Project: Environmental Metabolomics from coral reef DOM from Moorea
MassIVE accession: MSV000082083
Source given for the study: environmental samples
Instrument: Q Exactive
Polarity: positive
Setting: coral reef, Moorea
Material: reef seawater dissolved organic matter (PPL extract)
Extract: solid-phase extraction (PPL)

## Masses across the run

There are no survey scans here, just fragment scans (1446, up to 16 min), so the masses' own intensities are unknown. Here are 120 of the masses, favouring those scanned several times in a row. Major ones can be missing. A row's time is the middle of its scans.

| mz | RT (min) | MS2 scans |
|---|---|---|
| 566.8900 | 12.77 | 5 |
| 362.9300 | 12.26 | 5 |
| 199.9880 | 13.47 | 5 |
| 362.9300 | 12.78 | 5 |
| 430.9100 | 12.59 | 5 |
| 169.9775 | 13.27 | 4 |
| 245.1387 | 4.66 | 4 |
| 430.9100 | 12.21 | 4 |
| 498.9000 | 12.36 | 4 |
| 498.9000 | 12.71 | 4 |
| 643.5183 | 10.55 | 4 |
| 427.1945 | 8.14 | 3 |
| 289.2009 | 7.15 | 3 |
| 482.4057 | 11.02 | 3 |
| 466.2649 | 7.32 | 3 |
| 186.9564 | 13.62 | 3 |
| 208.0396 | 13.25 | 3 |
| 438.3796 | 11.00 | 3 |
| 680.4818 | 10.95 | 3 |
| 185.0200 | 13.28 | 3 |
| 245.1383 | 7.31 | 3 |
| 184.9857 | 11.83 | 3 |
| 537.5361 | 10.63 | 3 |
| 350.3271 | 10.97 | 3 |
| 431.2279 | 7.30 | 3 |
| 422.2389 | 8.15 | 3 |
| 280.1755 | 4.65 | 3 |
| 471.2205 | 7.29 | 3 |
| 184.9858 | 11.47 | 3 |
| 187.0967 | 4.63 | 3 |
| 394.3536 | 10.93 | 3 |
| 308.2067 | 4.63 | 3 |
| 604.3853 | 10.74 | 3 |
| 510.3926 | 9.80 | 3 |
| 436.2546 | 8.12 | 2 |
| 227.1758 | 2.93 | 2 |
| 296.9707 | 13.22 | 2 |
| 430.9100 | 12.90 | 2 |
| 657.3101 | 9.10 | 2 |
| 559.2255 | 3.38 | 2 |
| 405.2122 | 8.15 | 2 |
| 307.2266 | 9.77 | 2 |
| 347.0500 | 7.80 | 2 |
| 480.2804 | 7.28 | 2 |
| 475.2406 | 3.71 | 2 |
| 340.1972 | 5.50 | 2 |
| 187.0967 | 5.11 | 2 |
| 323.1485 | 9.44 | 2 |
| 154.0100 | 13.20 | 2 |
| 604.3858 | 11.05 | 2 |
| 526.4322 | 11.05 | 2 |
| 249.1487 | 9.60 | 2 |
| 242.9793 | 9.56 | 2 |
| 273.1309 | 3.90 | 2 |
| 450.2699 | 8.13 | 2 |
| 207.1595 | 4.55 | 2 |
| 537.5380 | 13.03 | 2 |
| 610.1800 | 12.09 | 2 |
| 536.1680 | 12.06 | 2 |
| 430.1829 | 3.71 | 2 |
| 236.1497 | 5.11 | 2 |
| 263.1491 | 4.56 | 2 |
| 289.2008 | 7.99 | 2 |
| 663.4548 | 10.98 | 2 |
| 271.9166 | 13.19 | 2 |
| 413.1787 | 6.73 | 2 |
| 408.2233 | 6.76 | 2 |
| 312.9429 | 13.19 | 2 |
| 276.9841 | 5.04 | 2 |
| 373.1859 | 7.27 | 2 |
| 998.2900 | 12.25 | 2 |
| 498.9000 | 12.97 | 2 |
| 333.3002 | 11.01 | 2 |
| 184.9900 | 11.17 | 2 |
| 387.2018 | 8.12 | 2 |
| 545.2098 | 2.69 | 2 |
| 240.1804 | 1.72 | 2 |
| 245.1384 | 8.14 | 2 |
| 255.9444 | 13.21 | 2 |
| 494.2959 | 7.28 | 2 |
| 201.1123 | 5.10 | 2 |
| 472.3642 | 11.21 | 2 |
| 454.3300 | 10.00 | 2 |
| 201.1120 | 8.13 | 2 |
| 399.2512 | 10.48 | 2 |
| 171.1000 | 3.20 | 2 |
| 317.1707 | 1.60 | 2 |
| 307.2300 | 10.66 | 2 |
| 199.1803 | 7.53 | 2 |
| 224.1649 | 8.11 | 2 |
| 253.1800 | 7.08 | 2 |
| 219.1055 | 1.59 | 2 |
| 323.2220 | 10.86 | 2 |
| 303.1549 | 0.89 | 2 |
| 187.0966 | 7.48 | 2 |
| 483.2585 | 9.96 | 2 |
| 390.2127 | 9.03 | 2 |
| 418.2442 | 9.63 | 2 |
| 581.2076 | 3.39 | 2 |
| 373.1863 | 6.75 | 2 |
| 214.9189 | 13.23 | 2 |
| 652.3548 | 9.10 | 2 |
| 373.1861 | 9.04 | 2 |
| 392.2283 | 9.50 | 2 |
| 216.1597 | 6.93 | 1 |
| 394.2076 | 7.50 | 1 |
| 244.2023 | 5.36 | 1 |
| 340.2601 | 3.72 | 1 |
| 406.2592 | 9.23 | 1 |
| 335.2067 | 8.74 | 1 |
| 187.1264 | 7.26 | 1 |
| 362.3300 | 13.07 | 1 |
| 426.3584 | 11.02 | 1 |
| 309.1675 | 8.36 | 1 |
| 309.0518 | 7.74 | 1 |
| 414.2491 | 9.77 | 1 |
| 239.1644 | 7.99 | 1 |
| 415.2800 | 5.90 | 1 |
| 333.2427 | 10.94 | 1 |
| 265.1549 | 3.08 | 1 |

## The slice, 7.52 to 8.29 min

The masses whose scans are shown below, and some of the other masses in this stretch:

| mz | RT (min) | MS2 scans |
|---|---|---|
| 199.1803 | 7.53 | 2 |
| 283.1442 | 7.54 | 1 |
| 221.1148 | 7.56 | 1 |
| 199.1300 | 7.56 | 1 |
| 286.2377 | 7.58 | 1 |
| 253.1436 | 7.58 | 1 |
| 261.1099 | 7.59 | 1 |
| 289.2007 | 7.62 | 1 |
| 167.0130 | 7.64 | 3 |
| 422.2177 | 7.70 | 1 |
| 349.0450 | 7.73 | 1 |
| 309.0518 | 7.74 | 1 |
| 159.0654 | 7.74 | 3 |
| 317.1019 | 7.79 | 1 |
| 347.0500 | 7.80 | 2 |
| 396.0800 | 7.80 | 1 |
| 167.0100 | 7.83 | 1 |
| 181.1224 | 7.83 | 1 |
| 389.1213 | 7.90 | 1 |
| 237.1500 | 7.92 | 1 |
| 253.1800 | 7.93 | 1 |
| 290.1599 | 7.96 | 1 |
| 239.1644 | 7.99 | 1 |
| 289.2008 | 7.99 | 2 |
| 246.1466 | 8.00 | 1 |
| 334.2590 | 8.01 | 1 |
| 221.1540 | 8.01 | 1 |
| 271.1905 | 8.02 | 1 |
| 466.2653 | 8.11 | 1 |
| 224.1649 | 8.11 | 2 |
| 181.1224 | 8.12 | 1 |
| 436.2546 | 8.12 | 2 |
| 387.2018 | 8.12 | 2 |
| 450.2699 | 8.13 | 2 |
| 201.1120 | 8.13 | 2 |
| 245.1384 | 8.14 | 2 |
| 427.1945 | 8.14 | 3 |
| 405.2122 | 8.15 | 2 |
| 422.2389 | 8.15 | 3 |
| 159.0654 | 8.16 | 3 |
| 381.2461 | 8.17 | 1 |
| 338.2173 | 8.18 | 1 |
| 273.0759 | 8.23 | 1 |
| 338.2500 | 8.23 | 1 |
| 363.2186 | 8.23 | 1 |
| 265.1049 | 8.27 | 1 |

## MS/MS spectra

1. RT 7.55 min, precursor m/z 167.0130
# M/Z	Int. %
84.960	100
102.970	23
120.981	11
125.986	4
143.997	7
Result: Reads as inorganic or metal-containing ion. Confidence 0.80.

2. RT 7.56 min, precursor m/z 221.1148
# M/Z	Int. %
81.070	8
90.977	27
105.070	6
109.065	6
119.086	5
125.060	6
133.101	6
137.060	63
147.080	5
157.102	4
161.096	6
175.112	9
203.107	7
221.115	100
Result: Tentative composition C11H18NaO3+. Another ion of the same compound would help confirm this. Confidence 0.89.

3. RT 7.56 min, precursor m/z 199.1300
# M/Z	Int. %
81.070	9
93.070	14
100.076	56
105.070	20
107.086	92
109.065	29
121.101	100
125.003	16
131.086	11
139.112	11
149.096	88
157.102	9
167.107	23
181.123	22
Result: No confident match or formula.

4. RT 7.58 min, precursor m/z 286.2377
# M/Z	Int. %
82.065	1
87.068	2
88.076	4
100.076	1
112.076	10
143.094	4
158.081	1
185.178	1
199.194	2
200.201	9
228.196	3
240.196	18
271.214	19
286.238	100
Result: Fragments: 240.196 C14H26NO2+, 112.076 C6H10NO+. Tentative composition C16H32NO3+. Confidence 0.75.

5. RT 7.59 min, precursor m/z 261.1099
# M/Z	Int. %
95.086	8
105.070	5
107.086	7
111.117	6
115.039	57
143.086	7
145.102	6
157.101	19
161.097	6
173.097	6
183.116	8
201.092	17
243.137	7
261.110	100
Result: Ion C13H18NaO4+, likely [M+Na]+ of C13H18O4; structure open. This scan alone may not settle the call. Confidence 0.83.

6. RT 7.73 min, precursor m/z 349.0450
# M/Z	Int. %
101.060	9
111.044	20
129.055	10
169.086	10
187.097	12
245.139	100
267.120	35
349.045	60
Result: Low-mass fragments fit 169.086 C9H13O3+, 129.055 C6H9O3+, 111.044 C6H7O2+, 101.060 C5H9O2+.

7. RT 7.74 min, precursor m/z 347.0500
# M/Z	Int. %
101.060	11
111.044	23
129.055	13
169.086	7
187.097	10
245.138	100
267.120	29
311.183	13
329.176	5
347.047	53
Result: Low-mass fragments fit 129.055 C6H9O3+, 111.044 C6H7O2+, 101.060 C5H9O2+.

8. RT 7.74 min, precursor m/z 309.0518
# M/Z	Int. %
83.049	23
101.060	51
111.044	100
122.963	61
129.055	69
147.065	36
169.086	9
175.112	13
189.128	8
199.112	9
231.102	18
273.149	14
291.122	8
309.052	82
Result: Low-mass fragments fit 129.055 C6H9O3+, 111.044 C6H7O2+, 101.060 C5H9O2+, 83.049 C5H7O+. Formula candidates: C14H14O6P+, score 0.26.

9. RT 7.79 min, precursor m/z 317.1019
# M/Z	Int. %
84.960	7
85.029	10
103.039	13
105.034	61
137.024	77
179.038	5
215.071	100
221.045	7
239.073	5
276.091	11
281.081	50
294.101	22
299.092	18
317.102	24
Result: Peaks explained: 215.071 C13H11O3+, 137.024 C7H5O3+, 105.034 C7H5O+. Ion C17H17O6+, likely [M+H]+ of C17H16O6; structure open. Confidence 0.94. Class: Benzene and substituted derivatives.

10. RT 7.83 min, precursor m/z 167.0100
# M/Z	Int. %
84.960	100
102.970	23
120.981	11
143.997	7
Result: Reads as calcium adduct ion (CaC3H8N2O2Na+). Confidence 0.86.

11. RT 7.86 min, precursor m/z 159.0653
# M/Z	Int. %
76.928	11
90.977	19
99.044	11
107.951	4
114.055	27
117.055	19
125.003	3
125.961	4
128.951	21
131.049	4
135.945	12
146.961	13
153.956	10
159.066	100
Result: Neutral losses: C2H2O to 117.055, C2H4O2 to 99.044. Ion formula C7H11O4+; adduct and structure open. Possibly formed in the source.

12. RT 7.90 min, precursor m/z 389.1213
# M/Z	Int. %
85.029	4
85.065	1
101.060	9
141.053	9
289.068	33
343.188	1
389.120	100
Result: Assigned product ions: 289.068 C13H14NaO6+, 141.053 C5H10NaO3+, 101.060 C5H9O2+. Tentative composition C18H22NaO8+. Confidence 0.52.
Possible structures for C18H22O8 [M+Na]+ (probability):
bis(1-ethoxy-1-oxopropan-2-yl) benzene-1,2-dicarboxylate, CCOC(=O)C(C)OC(=O)c1ccccc1C(=O)OC(C)C(=O)OCC (0.11)
other (0.89)

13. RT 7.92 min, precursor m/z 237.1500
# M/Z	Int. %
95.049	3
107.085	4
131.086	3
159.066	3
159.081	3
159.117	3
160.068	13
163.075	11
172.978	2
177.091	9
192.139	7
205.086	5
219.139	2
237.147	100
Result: Neutral losses: H2O to 219.139. Low-mass fragments fit 159.117 C12H15+, 131.086 C10H11+, 107.085 C8H11+, 95.049 C6H7O+.

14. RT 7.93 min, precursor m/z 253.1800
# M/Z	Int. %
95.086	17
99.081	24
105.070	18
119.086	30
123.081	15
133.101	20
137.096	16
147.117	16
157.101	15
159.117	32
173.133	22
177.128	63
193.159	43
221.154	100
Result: Peaks explained: 221.154 C14H21O2+, 193.159 C13H21O+, 177.128 C12H17O+. Ion formula C15H25O3+; adduct and structure open. Confidence 1.00.

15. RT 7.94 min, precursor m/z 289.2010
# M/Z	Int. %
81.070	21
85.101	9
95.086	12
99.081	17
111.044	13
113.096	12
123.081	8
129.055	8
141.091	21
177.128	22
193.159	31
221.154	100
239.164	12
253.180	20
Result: Peaks explained: 253.180 C15H25O3+, 221.154 C14H21O2+, 193.159 C13H21O+, 177.128 C12H17O+, 141.091 C8H13O2+, 81.070 C6H9+. Ion C15H29O5+, likely [M+H]+ of C15H28O5; structure open. Confidence 0.99.

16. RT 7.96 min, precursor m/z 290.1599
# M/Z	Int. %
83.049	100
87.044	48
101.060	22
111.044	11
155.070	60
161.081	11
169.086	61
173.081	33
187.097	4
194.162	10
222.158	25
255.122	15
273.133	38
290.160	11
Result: Assigned ions: 169.086 C9H13O3+, 155.070 C8H11O3+, 87.044 C4H7O2+, 83.049 C5H7O+. Ion formula C13H24NO6+; adduct and structure open. Confidence 0.99.

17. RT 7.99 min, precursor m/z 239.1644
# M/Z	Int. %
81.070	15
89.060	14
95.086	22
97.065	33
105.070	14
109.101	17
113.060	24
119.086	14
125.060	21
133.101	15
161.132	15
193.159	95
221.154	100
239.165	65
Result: Fragment formulas: 221.154 C14H21O2+, 193.159 C13H21O+, 113.060 C6H9O2+, 97.065 C6H9O+. Ion formula C14H23O3+; adduct and structure open. Confidence 1.00.

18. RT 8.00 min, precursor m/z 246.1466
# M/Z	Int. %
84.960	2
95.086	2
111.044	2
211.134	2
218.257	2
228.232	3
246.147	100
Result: Ion formula C13H21NNaO2+; adduct and structure open. Another ion of the same compound would help confirm this.

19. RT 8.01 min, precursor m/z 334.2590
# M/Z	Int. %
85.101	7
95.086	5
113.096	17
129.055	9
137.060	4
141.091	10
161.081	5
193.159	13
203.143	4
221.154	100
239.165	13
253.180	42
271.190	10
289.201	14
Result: Assigned ions: 289.201 C15H29O5+, 253.180 C15H25O3+, 221.154 C14H21O2+, 113.096 C7H13O+. Ion C17H36NO5+, likely [M+NH4]+ of C17H32O5; structure open. Confidence 0.91.

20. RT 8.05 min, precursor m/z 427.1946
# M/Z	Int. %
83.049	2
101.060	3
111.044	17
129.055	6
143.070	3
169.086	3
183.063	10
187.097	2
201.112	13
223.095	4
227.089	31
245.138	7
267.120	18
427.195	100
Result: Fragment formulas: 267.120 C12H20NaO5+, 227.089 C9H16NaO5+. Ion C19H32NaO9+, likely [M+Na]+ of C19H32O9; structure open. Confidence 0.97.

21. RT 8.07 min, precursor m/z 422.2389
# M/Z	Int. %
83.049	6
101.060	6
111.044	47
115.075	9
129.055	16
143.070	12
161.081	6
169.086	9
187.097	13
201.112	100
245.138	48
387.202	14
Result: Elutes with scan 20, and together they fit one molecule, C19H32O9, as [M+Na]+ there and [M+NH4]+ here. So this ion is probably C19H36NO9+.

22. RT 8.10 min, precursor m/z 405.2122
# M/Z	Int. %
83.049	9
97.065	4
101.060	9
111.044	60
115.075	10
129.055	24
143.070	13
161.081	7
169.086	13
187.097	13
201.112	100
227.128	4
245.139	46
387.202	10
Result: Comes out with scan 20, and the two masses fit one molecule, C19H32O9, as [M+Na]+ there and [M+H]+ here. So this ion is probably C19H33O9+.

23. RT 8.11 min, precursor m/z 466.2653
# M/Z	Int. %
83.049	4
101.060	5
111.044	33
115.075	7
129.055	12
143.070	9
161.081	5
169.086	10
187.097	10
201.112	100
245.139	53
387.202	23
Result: Fragments: 387.202 C19H31O8+, 245.139 C12H21O5+, 201.112 C10H17O4+, 111.044 C6H7O2+. Ion C21H40NO10+, likely [M+NH4]+ of C21H36O10; structure open. Confidence 0.91. Class: Carboxylic acids and derivatives.

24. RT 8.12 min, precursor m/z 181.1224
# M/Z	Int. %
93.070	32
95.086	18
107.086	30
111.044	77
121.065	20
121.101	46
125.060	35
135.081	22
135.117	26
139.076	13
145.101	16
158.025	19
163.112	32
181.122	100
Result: Peaks explained: 163.112 C11H15O+, 125.060 C7H9O2+, 121.101 C9H13+, 111.044 C6H7O2+. Ion C11H17O2+, likely [M+H]+ of C11H16O2; structure open. Confidence 0.81.

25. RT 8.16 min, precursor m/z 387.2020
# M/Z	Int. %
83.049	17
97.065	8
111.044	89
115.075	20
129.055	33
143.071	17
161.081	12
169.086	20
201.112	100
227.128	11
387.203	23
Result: Elutes with scan 20, and together they fit one molecule, C19H32O9, as [M+Na]+ there and [M+H-H2O]+ here. That would make the ion C19H31O8+.

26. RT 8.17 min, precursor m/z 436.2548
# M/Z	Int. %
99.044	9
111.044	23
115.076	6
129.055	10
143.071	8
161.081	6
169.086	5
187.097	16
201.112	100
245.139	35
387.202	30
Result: Assigned ions: 387.202 C19H31O8+, 245.139 C12H21O5+, 201.112 C10H17O4+. [M+NH4]+ of C20H34O9; probably (AA-BD)2 linear, O=C(O)CCCCC(=O)OCCCCOC(=O)CCCCC(=O)OCCCCO or a near isomer. Confidence 0.76.

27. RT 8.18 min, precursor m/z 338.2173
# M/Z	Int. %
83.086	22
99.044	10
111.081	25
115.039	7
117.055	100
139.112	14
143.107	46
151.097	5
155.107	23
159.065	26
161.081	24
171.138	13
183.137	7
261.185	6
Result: Fragment formulas: 159.065 C7H11O4+, 143.107 C8H15O2+, 117.055 C5H9O3+, 111.081 C7H11O+. Ion C15H32NO7+, likely [M+NH4]+ of C15H28O7; structure open. Confidence 0.97.

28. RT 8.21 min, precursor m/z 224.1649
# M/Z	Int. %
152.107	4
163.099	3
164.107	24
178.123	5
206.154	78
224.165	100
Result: Assigned ions: 206.154 C13H20NO+, 178.123 C11H16NO+, 164.107 C10H14NO+. Ion C13H22NO2+, likely [M+H]+ of C13H21NO2; structure open. Confidence 0.87.

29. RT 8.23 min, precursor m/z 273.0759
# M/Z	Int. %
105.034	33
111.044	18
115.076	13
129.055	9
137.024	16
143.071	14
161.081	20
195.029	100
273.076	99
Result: Ion C15H13O5+, likely [M+H]+ of C15H12O5; structure open. Confidence 0.94. Class: Benzene and substituted derivatives.
Possible structures for C15H12O5 [M+H]+ (probability):
2-(4-benzoyl-3-hydroxyphenoxy)acetic acid, O=C(O)COc1ccc(C(=O)c2ccccc2)c(O)c1 (in silico) (0.18)
1-(2-benzoyl-3,5-dihydroxyphenyl)-2-hydroxyethanone, O=C(CO)c1cc(O)cc(O)c1C(=O)c1ccccc1 (0.11)
other (0.71)

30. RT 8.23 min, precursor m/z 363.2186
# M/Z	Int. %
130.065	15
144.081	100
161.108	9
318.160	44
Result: Fragment formulas: 318.160 C20H20N3O+, 161.108 C10H13N2+, 144.081 C10H10N+, 130.065 C9H8N+. Tentative composition C22H27N4O+. Confidence 0.58.

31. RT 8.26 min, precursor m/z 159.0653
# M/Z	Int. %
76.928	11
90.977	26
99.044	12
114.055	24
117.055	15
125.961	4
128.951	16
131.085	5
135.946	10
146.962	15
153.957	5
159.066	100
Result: Reads as inorganic or metal-containing ion. This scan alone may not settle the call. Confidence 0.71.

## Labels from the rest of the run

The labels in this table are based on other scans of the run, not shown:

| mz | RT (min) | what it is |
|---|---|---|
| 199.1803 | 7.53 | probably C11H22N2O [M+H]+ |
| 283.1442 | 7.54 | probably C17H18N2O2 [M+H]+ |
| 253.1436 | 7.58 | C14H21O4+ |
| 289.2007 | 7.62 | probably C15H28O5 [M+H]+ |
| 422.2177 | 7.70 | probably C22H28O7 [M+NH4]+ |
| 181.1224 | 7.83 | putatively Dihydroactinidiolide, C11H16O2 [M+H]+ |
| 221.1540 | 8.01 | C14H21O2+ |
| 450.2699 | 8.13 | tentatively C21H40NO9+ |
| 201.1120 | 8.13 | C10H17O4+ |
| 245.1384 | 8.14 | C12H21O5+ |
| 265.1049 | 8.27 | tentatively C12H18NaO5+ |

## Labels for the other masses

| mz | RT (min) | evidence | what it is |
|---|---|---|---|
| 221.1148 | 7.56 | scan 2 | tentatively C11H18NaO3+ |
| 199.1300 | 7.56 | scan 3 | unknown |
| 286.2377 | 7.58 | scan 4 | tentatively C16H32NO3+ |
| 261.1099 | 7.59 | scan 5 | probably C13H18O4 [M+Na]+ |
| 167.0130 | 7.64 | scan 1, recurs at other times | probably an inorganic or metal-containing ion (perhaps background, or a peak's tail) |
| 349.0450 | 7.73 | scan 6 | unknown |
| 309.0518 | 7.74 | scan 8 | unknown |
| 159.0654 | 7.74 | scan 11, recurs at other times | probably C7H11O4+ (perhaps background, or a peak's tail) |
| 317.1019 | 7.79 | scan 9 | probably C17H16O6 [M+H]+ |
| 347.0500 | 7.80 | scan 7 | unknown |
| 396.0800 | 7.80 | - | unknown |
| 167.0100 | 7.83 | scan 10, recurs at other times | probably a calcium adduct ion (perhaps background, or a peak's tail) |
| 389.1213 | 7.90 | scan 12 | tentatively C18H22NaO8+ |
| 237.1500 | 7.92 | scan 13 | unknown |
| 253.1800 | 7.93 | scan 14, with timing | probably [M+H-2H2O]+ of the molecule that gives 289.2008 (C15H28O5) |
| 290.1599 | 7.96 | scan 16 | C13H24NO6+ |
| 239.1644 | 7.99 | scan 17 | C14H23O3+ |
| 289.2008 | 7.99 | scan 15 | probably C15H28O5 [M+H]+ |
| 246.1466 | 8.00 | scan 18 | probably C13H21NNaO2+ |
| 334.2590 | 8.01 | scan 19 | probably C17H32O5 [M+NH4]+ |
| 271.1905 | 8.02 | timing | probably [M+H-H2O]+ of the molecule that gives 289.2008 (C15H28O5) |
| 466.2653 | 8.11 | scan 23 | probably C21H36O10 [M+NH4]+ |
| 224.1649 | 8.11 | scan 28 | probably C13H21NO2 [M+H]+ |
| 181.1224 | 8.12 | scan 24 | probably C11H16O2 [M+H]+ |
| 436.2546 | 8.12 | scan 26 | likely (AA-BD)2 linear or an isomer, C20H34O9 [M+NH4]+, usually a lab contaminant |
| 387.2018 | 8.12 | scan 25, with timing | probably [M+H-H2O]+ of the molecule that gives 405.2122 (C19H32O9) |
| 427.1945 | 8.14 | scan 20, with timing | probably [M+Na]+ of the molecule that gives 405.2122 (C19H32O9) |
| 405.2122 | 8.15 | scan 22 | probably C19H32O9 [M+H]+ |
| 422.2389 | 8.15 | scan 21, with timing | probably [M+NH4]+ of the molecule that gives 405.2122 (C19H32O9) |
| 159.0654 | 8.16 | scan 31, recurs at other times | probably an inorganic or metal-containing ion (perhaps background, or a peak's tail) |
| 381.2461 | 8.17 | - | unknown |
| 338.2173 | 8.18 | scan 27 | probably C15H28O7 [M+NH4]+ |
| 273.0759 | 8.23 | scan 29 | probably C15H12O5 [M+H]+ |
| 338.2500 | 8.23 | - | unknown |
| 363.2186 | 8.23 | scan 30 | tentatively C22H27N4O+ |

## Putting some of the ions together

- At 7.99 min, 3 masses probably come from one molecule, C15H28O5: 289.2008 [M+H]+, 271.1905 [M+H-H2O]+ and 253.1800 [M+H-2H2O]+.
- At 8.15 min, 4 masses probably come from one molecule, C19H32O9: 405.2122 [M+H]+, 427.1945 [M+Na]+, 422.2389 [M+NH4]+ and 387.2018 [M+H-H2O]+.